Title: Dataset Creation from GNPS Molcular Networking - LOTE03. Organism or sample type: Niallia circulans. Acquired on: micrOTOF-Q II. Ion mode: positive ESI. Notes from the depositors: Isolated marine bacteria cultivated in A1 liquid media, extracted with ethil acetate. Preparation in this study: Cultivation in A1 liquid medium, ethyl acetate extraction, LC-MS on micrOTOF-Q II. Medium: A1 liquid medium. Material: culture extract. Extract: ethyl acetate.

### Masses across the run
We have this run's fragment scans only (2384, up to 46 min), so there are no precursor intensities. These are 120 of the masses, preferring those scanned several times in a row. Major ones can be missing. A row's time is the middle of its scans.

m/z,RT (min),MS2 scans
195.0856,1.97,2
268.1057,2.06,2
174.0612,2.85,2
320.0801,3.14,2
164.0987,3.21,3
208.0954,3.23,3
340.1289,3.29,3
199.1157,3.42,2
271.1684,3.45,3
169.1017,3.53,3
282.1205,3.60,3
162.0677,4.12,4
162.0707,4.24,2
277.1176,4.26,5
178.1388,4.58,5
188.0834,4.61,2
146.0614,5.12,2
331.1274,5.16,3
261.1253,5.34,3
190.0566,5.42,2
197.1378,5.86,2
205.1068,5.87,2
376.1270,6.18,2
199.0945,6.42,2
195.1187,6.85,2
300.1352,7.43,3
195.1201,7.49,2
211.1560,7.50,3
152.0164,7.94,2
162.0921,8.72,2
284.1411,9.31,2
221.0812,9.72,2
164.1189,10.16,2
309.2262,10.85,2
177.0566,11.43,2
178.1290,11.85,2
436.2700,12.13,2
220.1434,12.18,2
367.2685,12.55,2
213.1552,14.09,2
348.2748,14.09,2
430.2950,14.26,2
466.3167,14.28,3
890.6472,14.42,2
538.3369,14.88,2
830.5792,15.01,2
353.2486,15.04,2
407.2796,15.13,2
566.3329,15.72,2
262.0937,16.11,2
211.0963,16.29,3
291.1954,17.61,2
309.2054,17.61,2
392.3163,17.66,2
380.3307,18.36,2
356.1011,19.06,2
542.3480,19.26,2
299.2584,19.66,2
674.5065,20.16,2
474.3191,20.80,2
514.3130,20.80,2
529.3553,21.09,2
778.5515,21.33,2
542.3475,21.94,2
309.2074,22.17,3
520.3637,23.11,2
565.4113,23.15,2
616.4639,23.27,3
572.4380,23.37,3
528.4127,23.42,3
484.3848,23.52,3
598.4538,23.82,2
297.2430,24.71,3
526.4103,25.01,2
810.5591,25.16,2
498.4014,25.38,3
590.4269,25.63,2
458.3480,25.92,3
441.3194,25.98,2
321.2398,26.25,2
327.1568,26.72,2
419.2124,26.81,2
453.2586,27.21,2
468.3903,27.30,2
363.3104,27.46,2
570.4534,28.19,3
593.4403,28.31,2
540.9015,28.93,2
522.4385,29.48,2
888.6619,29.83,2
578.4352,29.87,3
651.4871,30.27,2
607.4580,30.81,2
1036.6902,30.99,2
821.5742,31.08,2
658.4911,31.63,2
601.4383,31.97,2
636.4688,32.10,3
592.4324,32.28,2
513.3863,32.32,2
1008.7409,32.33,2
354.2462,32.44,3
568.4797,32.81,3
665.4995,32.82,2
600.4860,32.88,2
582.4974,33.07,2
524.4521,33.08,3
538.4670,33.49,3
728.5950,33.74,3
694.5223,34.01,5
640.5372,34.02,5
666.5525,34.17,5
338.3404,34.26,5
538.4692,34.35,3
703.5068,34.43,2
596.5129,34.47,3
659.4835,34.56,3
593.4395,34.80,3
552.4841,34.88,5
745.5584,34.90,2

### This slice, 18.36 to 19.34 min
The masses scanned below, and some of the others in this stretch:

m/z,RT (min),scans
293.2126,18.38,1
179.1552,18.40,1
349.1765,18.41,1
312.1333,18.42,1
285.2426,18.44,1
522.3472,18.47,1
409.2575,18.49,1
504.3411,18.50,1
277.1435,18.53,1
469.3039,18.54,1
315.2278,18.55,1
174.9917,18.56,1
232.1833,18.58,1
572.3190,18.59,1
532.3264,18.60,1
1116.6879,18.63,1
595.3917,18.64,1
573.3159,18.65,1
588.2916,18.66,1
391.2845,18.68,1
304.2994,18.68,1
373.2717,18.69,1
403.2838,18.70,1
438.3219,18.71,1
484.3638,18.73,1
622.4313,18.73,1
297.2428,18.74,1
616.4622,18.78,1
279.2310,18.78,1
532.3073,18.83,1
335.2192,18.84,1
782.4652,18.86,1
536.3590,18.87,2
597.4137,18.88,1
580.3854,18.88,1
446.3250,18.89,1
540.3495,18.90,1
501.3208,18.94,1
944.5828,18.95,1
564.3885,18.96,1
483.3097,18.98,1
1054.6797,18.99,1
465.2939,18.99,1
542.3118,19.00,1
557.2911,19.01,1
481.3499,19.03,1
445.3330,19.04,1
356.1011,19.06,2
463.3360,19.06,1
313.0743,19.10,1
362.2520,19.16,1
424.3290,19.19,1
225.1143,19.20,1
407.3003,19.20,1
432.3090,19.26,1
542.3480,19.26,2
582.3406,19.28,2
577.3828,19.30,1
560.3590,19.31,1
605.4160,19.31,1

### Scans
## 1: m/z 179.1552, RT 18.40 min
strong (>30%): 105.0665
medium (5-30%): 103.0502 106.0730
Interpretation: Likely formula C11H18N2 ([M+H]+, ion C11H19N2+). Some main peaks are unassigned, so the spectrum may be mixed.

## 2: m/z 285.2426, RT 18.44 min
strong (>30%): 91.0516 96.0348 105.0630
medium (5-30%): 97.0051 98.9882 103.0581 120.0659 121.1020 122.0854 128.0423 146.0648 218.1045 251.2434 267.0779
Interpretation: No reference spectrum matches. No confident formula.

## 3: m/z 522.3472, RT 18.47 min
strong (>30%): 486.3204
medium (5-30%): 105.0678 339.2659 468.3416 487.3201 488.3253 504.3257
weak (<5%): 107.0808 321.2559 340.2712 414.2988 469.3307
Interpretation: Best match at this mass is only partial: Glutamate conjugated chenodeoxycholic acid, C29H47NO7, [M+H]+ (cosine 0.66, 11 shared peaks). No confident formula.

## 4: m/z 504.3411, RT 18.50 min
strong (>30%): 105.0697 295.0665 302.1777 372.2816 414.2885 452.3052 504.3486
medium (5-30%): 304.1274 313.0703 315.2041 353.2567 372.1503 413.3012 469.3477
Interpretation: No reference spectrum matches. No confident formula. By mass alone: 105.0697 C8H9+.

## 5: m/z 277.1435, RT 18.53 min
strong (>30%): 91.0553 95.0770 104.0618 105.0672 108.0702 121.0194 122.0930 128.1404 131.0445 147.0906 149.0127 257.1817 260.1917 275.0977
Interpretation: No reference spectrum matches. No confident formula. By mass alone: 91.0553 C7H7+. Commonly read as 91.0553 (benzyl or tropylium), though other structures fit.

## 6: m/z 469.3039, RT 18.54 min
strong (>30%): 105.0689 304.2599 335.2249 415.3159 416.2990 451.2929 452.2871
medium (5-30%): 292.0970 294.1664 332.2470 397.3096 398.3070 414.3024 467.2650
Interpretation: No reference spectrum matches. No confident formula. Precursor loses H2O to 451.2929.

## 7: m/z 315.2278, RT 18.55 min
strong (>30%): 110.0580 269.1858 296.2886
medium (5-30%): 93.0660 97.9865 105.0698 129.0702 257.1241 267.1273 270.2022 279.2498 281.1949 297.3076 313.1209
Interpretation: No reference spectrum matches. No confident formula. Precursor loses HCl to 279.2498, C2H6O to 269.1858. By mass alone: 105.0698 C8H9+.

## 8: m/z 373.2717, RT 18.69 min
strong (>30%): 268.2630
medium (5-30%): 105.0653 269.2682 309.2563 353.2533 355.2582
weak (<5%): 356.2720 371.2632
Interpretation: The ion is C24H37O3+. This scan alone may not settle the call. Some main peaks are unassigned, so the spectrum may be mixed.

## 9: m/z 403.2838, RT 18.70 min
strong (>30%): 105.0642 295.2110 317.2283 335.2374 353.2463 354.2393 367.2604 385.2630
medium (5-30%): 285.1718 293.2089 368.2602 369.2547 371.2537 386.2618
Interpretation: Best ion formula, uncertain: C25H39O4+.

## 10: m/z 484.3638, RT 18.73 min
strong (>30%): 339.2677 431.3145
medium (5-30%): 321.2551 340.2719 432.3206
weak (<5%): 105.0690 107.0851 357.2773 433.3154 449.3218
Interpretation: Best ion formula, uncertain: C27H50NO6+. The call may need more than this one scan. (p = 0.50).
Ranked candidates for C27H46O6 [M+NH4]+: CC(CCC(O)C(C)C(=O)O)C1CCC2C3C(O)CC4CC(O)CCC4(C)C3CC(O)C12C: 13%; CC(CCCC(C)(O)C(=O)O)C1CCC2C3C(O)CC4CC(O)CCC4(C)C3CC(O)C12C: 4%; CC(CC(O)CC(C)C1CCC2C3C(O)CC4CC(O)CCC4(C)C3CC(O)C12C)C(=O)O: 3%; CC(CCCC(C)C1CCC2C3C(O)C(O)C4CC(O)CCC4(C)C3CC(O)C12C)C(=O)O: 3%; something else: 77%

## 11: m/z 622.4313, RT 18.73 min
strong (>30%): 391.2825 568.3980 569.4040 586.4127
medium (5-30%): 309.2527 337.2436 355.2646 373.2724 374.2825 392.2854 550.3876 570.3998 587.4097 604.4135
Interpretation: Best ion formula, uncertain: C35H60NO8+. (p = 0.60)

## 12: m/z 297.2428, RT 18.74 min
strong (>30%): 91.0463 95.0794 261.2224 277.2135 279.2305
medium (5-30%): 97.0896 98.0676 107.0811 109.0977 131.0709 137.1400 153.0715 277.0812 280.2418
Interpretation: Likely formula C18H32O3 ([M+H]+, ion C18H33O3+).

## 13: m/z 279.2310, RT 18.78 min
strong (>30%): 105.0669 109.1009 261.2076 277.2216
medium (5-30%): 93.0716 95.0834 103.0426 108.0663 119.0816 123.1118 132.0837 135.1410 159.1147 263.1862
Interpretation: Best ion formula, uncertain: C18H31O2+. This ion alone may not settle the call. Some main peaks are unassigned, so the spectrum may be mixed.

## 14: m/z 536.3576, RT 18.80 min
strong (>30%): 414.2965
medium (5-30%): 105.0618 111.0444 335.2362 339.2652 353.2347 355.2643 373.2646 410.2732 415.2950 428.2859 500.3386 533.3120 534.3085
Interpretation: Likely formula C30H46O7 ([M+NH4]+, ion C30H50NO7+). This scan alone may not settle the call. (p = 0.73)

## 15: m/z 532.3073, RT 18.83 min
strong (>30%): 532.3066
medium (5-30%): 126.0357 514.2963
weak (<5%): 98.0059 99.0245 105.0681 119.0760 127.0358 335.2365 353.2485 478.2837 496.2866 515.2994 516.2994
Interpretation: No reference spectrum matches. No confident formula. Precursor loses H2O to 514.2963, 2 H2O to 496.2866.

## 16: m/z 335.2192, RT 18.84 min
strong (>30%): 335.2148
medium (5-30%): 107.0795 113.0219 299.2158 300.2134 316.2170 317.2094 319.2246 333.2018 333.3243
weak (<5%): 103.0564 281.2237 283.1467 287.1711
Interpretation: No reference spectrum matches. No confident formula. Precursor loses H2O to 317.2094.

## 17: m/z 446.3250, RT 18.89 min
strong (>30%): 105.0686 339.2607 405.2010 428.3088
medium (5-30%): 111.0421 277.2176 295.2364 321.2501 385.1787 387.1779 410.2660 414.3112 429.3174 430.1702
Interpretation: Best ion formula, uncertain: C27H44NO4+. This scan alone may not settle the call. Some main peaks are unassigned, so the spectrum may be mixed.

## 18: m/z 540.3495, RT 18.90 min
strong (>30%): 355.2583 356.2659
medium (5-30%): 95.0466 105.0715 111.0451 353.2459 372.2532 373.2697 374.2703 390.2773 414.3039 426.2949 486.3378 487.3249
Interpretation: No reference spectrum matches. No confident formula. By mass alone: 111.0451 C6H7O2+.

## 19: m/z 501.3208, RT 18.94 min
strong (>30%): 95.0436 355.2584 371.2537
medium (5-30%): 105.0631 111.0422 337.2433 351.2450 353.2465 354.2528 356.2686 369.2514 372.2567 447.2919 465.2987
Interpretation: Elutes with scan 14, and together they fit one molecule, C30H46O7, as [M+NH4]+ there and [M+H-H2O]+ here. Going by this scan only: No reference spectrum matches. No confident formula. Precursor loses 2 H2O to 465.2987, 3 H2O to 447.2919.

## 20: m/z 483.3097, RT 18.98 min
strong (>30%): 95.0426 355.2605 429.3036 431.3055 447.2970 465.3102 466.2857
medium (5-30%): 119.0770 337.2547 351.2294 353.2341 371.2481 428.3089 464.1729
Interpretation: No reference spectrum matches. No confident formula. Precursor loses NH3 to 466.2857.

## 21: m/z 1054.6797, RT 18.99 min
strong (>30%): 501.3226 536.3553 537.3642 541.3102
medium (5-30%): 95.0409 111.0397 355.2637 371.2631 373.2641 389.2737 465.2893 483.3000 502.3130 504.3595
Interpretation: Best ion formula, uncertain: C60H96NO14+. This ion alone may not settle the call. Some main peaks are unassigned, so the spectrum may be mixed.

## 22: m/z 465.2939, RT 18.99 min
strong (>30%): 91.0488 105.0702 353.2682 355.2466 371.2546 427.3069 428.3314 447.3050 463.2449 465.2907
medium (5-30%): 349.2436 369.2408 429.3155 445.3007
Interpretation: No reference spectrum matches. No confident formula. Precursor loses HCl to 429.3155. By mass alone: 105.0702 C8H9+.

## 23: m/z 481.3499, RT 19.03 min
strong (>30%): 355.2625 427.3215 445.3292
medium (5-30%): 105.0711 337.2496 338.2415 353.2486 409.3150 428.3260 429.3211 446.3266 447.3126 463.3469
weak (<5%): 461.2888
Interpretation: Best ion formula, uncertain: C28H49O6+. (p = 0.69) Class: Steroids and steroid derivatives. This scan alone may not settle the call.

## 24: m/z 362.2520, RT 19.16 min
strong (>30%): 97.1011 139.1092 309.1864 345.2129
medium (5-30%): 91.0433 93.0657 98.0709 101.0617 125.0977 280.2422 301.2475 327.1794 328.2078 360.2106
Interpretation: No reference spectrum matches. No confident formula. By mass alone: 98.0709 C4H8N3+, 97.1011 C7H13+.

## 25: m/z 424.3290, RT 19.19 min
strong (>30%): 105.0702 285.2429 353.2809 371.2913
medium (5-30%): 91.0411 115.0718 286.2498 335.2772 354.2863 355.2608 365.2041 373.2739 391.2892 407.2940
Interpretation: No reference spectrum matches. No confident formula. By mass alone: 105.0702 C8H9+.

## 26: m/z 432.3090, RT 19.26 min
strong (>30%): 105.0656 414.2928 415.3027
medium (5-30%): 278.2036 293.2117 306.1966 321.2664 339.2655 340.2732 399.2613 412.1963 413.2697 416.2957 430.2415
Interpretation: Best ion formula, uncertain: C26H42NO4+. This scan alone may not settle the call. Some main peaks are unassigned, so the spectrum may be mixed.

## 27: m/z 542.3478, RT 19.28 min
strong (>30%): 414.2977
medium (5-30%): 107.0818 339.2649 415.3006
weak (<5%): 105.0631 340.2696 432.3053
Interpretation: Best ion formula, uncertain: C32H48NO6+. (p = 0.58)

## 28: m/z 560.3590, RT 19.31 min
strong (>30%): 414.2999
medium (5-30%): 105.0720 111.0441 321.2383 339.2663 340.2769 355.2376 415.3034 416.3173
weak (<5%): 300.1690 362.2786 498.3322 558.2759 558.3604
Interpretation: Best ion formula, uncertain: C32H50NO7+. (p = 0.60)

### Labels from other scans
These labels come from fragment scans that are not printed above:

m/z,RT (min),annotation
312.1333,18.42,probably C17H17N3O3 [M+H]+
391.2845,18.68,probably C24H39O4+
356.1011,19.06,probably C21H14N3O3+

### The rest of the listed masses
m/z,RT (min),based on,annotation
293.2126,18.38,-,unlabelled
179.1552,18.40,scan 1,probably C11H18N2 [M+H]+ (the spectrum may be mixed)
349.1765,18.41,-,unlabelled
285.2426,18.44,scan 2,unlabelled
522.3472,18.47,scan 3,unlabelled
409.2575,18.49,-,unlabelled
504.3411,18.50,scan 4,unlabelled
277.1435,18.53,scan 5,unlabelled
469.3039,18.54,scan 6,unlabelled
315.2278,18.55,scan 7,unlabelled
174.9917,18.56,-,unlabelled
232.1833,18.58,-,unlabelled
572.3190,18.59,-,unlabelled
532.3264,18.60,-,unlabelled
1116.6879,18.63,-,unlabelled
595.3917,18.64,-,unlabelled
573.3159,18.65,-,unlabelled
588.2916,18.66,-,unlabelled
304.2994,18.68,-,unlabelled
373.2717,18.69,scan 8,probably C24H37O3+ (the spectrum may be mixed)
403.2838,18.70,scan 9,tentatively C25H39O4+
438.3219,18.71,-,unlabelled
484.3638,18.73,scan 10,tentatively C27H50NO6+
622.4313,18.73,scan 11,tentatively C35H60NO8+
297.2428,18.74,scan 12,probably C18H32O3 [M+H]+
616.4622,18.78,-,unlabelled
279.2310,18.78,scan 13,tentatively C18H31O2+ (the spectrum may be mixed)
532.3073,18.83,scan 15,unlabelled
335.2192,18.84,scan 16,unlabelled
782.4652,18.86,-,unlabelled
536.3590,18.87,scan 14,probably C30H46O7 [M+NH4]+
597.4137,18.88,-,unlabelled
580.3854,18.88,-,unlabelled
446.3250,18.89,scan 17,tentatively C27H44NO4+ (the spectrum may be mixed)
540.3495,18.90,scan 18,unlabelled
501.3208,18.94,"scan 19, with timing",probably [M+H-H2O]+ of the molecule that gives 536.3590 (C30H46O7)
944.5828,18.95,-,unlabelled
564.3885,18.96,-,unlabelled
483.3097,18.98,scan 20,unlabelled
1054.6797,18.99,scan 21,tentatively C60H96NO14+ (the spectrum may be mixed)
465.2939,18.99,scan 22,unlabelled
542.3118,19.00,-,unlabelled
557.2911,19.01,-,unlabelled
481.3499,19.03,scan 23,tentatively C28H49O6+
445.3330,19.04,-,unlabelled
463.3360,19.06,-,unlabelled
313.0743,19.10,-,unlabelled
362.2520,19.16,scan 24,unlabelled
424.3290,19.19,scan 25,unlabelled
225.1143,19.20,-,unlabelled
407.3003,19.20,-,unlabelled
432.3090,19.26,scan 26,tentatively C26H42NO4+ (the spectrum may be mixed)
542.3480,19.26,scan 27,tentatively C32H48NO6+
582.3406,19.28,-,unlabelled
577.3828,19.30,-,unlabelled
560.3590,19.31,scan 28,tentatively C32H50NO7+
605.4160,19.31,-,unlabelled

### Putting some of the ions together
- At 18.87 min, 2 masses probably come from one molecule, C30H46O7: 536.3590 [M+NH4]+ and 501.3208 [M+H-H2O]+.